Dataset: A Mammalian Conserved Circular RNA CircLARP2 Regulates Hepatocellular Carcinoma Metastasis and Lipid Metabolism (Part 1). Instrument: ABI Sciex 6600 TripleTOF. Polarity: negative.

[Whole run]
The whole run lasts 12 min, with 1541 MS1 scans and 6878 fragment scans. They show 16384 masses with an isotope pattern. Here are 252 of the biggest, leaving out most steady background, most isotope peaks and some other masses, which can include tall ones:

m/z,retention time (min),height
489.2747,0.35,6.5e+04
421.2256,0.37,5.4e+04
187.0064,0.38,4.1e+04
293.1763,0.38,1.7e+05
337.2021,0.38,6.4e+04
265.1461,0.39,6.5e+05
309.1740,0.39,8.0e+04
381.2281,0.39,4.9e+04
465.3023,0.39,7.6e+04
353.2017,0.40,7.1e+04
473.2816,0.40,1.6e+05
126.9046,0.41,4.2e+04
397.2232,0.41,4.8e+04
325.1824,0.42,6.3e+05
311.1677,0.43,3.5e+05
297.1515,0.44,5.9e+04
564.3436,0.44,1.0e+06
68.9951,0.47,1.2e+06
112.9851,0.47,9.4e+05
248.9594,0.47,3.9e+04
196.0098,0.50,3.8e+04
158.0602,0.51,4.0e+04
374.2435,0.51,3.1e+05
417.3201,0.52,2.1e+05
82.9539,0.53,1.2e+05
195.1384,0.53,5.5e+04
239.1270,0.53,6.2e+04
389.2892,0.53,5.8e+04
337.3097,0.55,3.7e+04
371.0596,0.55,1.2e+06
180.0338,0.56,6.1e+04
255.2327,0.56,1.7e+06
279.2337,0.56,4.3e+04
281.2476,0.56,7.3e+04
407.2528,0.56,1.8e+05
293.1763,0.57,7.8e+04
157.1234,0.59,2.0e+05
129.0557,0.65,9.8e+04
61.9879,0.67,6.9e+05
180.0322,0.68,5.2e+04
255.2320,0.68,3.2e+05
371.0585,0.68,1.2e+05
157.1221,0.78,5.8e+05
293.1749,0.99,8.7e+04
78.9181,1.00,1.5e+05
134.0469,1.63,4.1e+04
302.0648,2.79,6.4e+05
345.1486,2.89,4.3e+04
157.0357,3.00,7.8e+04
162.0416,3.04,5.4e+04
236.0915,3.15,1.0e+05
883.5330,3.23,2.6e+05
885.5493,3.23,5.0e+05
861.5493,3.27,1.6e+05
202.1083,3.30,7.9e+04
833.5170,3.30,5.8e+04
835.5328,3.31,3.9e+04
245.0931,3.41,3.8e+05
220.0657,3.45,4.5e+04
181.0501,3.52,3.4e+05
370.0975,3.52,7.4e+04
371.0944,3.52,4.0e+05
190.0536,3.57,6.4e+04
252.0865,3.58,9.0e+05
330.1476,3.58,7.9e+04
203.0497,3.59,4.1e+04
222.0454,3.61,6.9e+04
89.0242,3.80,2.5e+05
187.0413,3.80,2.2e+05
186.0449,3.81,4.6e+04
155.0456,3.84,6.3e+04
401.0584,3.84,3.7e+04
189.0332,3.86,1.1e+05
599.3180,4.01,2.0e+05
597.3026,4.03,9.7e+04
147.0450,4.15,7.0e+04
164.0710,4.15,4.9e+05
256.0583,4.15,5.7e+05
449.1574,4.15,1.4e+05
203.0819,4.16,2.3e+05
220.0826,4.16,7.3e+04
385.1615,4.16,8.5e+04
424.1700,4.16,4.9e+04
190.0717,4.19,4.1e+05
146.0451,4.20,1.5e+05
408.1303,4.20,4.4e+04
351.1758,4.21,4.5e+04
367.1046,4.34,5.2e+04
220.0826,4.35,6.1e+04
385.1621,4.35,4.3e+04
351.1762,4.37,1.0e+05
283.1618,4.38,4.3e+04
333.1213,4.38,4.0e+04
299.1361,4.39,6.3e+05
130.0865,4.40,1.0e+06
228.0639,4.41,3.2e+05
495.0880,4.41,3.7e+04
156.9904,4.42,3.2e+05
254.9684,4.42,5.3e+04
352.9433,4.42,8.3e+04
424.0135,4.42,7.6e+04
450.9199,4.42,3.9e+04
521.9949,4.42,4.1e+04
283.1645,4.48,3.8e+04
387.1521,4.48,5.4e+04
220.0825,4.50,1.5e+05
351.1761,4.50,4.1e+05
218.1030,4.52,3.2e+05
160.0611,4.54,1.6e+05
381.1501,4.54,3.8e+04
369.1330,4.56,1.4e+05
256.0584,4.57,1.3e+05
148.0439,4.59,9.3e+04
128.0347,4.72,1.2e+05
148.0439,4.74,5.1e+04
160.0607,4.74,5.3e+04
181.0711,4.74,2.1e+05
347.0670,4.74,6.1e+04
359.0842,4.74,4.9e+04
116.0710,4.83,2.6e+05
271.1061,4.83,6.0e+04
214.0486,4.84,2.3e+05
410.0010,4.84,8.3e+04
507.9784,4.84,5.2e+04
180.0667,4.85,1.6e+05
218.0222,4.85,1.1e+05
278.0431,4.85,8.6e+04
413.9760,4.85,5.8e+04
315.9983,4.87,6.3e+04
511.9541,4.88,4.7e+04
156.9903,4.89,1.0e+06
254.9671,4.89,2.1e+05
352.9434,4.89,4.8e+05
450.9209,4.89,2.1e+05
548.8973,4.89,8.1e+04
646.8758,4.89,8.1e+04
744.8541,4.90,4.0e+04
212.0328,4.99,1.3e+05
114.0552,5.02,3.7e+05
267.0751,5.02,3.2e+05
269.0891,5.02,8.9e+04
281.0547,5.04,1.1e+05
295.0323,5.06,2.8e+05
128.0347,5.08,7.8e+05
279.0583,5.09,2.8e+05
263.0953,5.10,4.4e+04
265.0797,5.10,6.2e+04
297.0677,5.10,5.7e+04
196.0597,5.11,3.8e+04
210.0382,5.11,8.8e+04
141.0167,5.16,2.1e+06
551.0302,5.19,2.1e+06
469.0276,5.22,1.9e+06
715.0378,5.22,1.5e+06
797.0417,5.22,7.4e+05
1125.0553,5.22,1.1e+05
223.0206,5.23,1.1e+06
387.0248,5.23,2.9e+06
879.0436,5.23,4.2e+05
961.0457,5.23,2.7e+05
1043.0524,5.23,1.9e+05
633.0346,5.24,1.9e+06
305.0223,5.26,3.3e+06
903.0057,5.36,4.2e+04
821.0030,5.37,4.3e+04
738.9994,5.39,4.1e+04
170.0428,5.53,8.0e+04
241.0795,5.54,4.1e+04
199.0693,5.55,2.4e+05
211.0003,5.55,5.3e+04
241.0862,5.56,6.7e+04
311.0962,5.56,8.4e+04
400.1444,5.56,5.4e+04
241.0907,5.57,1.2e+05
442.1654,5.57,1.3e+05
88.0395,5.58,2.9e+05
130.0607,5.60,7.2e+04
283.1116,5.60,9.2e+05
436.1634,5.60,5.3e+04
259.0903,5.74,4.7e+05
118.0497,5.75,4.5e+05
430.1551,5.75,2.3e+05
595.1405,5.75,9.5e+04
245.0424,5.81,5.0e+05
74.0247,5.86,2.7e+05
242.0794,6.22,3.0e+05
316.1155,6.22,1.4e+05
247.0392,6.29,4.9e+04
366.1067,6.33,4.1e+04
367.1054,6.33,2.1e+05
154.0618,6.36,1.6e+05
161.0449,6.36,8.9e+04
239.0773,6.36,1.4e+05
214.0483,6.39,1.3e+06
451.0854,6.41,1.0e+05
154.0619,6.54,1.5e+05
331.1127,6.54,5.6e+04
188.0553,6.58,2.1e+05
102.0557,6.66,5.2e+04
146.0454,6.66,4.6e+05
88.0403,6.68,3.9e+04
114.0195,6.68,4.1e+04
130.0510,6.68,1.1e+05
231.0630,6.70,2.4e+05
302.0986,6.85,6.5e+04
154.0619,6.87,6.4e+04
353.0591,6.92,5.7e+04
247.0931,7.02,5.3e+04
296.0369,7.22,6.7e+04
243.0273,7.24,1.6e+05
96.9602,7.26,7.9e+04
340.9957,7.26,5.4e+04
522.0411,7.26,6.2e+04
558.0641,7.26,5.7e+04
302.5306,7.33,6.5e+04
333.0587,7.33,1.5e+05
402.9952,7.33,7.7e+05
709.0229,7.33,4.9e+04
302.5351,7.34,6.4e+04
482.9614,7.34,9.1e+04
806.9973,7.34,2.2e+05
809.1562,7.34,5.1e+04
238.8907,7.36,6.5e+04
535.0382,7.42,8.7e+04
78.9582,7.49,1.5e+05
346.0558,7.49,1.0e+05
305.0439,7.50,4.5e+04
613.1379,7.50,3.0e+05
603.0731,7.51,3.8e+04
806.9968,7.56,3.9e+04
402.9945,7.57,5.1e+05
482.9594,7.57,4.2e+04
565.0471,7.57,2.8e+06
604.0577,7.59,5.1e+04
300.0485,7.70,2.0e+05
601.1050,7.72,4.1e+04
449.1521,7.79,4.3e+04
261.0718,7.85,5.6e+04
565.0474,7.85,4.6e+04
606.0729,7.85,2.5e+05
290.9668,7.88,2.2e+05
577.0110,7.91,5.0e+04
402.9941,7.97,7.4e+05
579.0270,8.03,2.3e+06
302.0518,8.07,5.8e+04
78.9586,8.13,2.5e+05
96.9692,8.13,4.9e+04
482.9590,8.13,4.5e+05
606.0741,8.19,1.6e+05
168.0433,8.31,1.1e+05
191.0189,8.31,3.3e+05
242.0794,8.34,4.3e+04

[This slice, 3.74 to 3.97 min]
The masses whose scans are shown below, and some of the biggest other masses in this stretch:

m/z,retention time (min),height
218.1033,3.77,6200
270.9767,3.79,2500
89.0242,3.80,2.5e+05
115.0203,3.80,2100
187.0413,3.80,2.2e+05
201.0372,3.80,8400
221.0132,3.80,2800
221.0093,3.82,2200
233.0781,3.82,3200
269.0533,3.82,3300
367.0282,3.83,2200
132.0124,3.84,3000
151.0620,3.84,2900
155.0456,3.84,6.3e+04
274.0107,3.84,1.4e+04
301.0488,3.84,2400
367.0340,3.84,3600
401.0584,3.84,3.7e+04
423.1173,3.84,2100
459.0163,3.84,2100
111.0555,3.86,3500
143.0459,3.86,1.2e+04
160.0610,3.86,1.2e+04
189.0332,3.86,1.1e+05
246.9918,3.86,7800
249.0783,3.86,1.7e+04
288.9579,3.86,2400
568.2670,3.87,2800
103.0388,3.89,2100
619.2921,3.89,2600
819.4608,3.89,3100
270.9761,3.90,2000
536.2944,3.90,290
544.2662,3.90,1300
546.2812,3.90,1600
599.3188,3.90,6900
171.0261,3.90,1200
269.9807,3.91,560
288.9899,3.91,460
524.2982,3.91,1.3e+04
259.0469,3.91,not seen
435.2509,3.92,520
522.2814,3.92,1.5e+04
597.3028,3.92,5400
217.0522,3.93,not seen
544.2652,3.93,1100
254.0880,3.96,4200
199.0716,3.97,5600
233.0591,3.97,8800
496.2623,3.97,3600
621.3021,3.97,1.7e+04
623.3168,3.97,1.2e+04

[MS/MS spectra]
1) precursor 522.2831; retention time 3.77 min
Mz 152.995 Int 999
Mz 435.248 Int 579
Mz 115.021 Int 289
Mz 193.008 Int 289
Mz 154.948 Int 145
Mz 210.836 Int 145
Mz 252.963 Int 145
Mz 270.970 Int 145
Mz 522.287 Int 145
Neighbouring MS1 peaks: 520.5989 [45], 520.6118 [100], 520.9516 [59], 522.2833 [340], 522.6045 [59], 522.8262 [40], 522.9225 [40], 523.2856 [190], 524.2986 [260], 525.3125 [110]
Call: Probably LPS 18:1, C24H46NO9P, as [M-H]-. The spectrum may be mixed.
Assigned peaks: 152.995 = C3H6O5P-; 193.008 = C9H6O3P-; 522.287 = C24H45NO9P- precursor

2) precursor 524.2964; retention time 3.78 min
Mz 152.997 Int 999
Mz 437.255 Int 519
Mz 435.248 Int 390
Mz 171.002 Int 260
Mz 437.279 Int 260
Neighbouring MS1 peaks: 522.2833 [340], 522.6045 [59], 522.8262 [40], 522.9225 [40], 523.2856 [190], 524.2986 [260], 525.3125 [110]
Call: Probably LPS 18:0, C24H48NO9P, as [M-H]-. The spectrum may be mixed.
Assigned peaks: 152.997 = C3H6O5P-

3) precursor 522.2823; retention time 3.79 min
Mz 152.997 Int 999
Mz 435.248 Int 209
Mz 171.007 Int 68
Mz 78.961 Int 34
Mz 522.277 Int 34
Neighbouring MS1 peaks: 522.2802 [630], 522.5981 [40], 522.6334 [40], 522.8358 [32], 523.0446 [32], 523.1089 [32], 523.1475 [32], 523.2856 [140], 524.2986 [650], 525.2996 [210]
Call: [M-H]- of LPS 18:1, C24H46NO9P.
Assigned peaks: 152.997 = C3H6O5P-; 522.277 = C24H45NO9P- precursor

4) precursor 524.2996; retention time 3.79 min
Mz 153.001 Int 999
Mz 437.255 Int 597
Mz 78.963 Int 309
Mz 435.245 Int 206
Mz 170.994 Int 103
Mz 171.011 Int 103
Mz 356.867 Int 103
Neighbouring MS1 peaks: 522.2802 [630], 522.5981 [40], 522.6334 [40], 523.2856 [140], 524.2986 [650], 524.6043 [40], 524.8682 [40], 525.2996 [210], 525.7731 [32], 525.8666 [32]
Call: Ion formula probably C24H47NO9P-. A better scan would help confirm this. Much of the strong signal is not assigned to this ion.

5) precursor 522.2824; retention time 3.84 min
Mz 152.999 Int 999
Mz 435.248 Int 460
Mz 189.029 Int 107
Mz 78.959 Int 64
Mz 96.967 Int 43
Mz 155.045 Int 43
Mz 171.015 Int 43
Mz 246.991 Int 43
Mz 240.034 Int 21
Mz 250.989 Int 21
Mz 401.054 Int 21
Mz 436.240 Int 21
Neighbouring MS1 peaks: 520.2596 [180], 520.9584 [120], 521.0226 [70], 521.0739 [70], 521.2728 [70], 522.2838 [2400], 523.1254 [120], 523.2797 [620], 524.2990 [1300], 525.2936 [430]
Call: [M-H]- of LPS 18:1, C24H46NO9P.
Assigned peaks: 78.959 = O3P-; 435.248 = C21H40O7P- loss of C3H5NO2

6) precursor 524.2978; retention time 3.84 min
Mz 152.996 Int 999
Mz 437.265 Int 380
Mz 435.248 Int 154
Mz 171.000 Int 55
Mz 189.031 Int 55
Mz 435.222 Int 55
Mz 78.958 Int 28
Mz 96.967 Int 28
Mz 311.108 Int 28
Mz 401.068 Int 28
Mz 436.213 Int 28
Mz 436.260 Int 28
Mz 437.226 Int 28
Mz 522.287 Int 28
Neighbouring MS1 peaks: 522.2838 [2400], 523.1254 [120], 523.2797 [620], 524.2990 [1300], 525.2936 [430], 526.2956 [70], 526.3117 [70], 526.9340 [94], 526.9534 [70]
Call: Probably LPS 18:0, C24H48NO9P, as [M-H]-.
Assigned peaks: 152.996 = C3H6O5P-; 189.031 = C7H10O4P-; 435.248 = C21H40O7P- loss of C3H7NO2; 437.265 = C21H42O7P- loss of C3H5NO2

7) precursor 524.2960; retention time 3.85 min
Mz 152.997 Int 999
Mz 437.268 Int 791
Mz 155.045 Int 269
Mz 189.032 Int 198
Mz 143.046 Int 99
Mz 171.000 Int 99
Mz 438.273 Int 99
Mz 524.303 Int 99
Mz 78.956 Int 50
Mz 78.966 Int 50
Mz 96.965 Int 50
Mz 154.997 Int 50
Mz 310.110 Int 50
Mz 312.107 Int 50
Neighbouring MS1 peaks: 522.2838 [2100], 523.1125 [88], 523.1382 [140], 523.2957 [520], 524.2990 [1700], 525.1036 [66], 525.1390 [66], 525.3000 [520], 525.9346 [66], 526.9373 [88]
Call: Probably LPS 18:1, C24H46NO9P, as [M-H]-. The selected precursor is its M+2 isotope peak.

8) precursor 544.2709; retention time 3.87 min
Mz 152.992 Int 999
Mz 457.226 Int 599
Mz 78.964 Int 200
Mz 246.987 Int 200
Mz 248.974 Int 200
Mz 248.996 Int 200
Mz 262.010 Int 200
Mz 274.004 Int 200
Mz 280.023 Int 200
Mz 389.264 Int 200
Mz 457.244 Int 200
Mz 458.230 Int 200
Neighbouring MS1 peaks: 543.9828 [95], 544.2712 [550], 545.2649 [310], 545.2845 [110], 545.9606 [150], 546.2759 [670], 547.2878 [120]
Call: Appears at about the same time as scan 1, and the two masses fit one molecule, C24H46NO9P, as [M-H]- there and [M+Na-2H]- here. The ion is then C24H44NNaO9P-.

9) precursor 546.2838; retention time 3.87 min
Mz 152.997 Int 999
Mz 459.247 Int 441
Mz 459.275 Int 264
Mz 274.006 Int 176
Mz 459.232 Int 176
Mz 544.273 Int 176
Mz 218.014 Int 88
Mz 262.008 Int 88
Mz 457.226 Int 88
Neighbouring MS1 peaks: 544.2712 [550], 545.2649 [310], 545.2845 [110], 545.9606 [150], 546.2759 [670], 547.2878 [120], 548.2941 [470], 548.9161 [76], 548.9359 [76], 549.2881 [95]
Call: Appears at about the same time as scan 2, and the two masses fit one molecule, C24H48NO9P, as [M-H]- there and [M+Na-2H]- here. So this ion is probably C24H46NNaO9P-.
Assigned peaks: 459.275 = C20H44O9P- loss of C4H2NNa

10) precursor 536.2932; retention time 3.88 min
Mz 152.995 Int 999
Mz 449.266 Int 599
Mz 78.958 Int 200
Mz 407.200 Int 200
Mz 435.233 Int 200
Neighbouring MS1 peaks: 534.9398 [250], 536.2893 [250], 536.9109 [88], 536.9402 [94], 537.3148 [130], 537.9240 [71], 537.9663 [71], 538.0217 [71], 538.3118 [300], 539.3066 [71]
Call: Ranked ion formulas (unconfirmed): C25H48NO7P2-, score 0.34. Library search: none. The spectrum may be mixed.

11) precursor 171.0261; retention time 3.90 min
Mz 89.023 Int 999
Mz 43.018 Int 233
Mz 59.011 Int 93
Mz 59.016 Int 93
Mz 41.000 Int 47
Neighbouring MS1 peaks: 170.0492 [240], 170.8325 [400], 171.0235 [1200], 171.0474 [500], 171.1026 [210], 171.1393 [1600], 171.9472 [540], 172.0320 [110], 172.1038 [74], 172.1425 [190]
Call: By mass alone: 89.023 C3H5O3-, 43.018 C2H3O-. Formula: undetermined. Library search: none. The spectrum may be mixed.

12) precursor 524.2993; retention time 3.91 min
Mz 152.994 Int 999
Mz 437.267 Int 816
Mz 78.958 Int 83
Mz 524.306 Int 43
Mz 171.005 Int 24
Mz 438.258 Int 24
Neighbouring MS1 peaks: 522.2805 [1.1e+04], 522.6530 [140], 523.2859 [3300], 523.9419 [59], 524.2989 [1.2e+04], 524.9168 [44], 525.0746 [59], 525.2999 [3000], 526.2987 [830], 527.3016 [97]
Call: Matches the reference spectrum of LPS 18:0: C24H48NO9P, ion [M-H]-.
Assigned peaks: 78.958 = O3P-; 171.005 = C3H8O6P-; 437.267 = C21H42O7P- loss of C3H5NO2

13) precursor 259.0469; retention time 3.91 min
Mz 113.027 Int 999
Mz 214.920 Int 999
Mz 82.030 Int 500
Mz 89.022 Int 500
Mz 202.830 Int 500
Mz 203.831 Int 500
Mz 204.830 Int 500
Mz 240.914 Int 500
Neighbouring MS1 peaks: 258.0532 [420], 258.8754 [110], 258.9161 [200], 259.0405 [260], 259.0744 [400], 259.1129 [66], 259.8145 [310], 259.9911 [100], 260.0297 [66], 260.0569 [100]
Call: Likely inorganic or metal-containing ion.

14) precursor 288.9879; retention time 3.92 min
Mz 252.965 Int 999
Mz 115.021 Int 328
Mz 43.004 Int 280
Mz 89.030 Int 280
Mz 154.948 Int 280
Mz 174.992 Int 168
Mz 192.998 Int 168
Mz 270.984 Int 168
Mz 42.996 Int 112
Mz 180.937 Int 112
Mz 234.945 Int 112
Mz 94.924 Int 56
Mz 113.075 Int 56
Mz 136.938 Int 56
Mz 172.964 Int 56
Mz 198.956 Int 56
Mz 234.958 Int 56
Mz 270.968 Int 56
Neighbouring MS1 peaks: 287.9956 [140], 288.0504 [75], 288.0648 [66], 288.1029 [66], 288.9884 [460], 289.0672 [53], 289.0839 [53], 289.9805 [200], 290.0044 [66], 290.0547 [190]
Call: Likely inorganic or metal-containing ion. A better scan would help confirm this.

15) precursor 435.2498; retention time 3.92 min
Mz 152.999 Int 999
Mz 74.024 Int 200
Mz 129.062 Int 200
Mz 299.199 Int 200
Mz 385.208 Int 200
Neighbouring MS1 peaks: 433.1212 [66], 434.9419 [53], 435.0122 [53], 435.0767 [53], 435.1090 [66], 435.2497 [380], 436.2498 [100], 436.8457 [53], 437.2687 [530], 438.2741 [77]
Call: Elutes with scan 5, whose fragments include this mass, so it may be a piece formed before the scan. Without that clue: Ion formula probably C21H40O7P-. A better scan would help confirm this. Much of the strong signal is not assigned to this ion. The spectrum may be mixed.

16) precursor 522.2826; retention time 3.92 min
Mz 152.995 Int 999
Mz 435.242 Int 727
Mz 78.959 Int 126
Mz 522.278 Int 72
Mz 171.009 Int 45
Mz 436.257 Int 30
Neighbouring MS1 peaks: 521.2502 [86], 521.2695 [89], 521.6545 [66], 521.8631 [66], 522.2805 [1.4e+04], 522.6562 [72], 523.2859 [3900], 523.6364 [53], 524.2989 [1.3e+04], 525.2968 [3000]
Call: Likely formula C24H46NO9P ([M-H]-, ion C24H45NO9P-).
Assigned peaks: 78.959 = O3P-; 152.995 = C3H6O5P-; 522.278 = C24H45NO9P- precursor

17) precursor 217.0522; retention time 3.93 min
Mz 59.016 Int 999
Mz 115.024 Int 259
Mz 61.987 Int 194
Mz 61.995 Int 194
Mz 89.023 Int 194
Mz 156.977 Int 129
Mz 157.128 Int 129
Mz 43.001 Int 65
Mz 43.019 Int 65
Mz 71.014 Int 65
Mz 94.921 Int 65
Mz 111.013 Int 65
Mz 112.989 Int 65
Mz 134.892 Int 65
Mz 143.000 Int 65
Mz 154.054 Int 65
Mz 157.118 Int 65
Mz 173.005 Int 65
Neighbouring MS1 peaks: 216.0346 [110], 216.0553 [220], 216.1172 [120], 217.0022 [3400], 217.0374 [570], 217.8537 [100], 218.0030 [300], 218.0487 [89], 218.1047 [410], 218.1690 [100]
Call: By mass alone: 89.023 C3H5O3-, 71.014 C3H3O2-, 43.019 C2H3O-. Formula: undetermined. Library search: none.

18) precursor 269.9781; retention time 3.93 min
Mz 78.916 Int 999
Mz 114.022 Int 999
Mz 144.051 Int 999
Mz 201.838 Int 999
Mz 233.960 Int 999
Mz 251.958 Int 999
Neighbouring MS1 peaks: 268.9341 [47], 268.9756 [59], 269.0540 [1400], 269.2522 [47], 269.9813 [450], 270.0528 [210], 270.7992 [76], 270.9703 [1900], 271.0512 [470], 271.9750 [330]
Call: Likely inorganic or metal-containing ion.

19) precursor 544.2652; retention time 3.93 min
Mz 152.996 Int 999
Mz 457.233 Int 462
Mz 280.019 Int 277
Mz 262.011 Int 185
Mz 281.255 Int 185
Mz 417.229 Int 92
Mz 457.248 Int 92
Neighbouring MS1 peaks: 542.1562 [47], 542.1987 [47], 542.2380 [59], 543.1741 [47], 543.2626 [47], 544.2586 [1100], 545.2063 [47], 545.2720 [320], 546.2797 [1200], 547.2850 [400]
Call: Probably LPS 18:1, C24H46NO9P, as [M+Na-2H]-. Another ion of the same compound would help confirm this.

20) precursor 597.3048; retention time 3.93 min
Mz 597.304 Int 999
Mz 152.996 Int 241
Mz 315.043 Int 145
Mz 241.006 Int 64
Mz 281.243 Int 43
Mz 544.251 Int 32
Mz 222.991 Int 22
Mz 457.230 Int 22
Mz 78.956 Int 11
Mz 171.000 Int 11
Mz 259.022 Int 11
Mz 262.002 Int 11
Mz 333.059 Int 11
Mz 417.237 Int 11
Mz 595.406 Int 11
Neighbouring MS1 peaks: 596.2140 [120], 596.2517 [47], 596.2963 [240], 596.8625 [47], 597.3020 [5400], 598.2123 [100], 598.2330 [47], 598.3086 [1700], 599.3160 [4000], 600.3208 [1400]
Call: Ion formula C27H50O12P-; adduct and structure open. Likely class: Glycerophospholipids.
Assigned peaks: 152.996 = C3H6O5P-; 259.022 = C6H12O9P-; 333.059 = C9H18O11P-; 597.304 = C27H50O12P- precursor

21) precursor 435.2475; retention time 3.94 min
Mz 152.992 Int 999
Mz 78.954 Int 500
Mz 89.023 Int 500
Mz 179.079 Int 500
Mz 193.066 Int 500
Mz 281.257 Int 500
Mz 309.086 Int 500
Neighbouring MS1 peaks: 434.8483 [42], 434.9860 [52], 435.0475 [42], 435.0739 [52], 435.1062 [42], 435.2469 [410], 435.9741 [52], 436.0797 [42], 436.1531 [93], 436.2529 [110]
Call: Comes out with scan 5, whose fragments include this mass, so it may be a piece broken off in the ion source. Without that clue: Ion formula probably C21H40O7P-. A better scan would help confirm this. Much of the strong signal is not assigned to this ion. The spectrum may be mixed.

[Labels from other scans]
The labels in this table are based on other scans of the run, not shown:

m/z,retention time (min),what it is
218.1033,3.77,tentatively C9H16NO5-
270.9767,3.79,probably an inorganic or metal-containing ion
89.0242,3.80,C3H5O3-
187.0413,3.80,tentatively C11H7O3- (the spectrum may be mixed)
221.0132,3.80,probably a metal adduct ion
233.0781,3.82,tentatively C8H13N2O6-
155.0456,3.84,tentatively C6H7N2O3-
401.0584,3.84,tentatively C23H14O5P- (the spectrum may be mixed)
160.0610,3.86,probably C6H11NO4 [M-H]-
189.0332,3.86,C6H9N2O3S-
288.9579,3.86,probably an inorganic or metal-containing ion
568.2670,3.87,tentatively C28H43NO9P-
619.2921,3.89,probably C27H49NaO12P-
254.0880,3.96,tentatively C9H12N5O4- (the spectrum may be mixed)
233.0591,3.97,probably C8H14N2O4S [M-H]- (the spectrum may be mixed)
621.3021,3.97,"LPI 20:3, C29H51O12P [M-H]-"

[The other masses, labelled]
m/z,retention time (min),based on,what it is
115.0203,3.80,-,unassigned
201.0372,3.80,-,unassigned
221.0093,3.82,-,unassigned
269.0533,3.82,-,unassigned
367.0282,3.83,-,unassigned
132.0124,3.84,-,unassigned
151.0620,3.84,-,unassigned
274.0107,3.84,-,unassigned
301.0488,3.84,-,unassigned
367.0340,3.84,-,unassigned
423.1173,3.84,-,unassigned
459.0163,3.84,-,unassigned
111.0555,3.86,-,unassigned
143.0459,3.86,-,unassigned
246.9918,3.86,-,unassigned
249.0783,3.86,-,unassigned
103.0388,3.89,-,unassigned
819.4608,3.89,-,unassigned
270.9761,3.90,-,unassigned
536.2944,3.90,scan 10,unassigned
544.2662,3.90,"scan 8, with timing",probably [M+Na-2H]- of the molecule that gives 522.2814 (likely LPS 18:1)
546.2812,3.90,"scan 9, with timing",probably [M+Na-2H]- of the molecule that gives 524.2982 (likely LPS 18:0)
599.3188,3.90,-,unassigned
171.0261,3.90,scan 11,unassigned
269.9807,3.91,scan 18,probably an inorganic or metal-containing ion
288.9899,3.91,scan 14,probably an inorganic or metal-containing ion
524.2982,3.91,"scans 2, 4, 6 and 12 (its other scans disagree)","likely LPS 18:0, C24H48NO9P [M-H]- (the spectrum may be mixed)"
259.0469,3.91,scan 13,"probably an inorganic or metal-containing ion (not in the survey scan, so doubtful)"
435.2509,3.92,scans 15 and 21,tentatively C21H40O7P- (the spectrum may be mixed)
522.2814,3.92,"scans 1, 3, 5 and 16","likely LPS 18:1, C24H46NO9P [M-H]- (the spectrum may be mixed)"
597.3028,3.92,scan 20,C27H50O12P-
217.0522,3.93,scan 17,unassigned
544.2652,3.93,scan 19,"likely LPS 18:1, C24H46NO9P [M+Na-2H]-"
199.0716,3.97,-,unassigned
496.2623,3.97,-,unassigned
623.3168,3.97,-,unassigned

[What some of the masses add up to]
- At 3.91 min, 2 masses probably come from one molecule, likely LPS 18:0 (C24H48NO9P): 524.2982 [M-H]- and 546.2812 [M+Na-2H]-.
- At 3.92 min, 2 masses probably come from one molecule, likely LPS 18:1 (C24H46NO9P): 522.2814 [M-H]- and 544.2662 [M+Na-2H]-.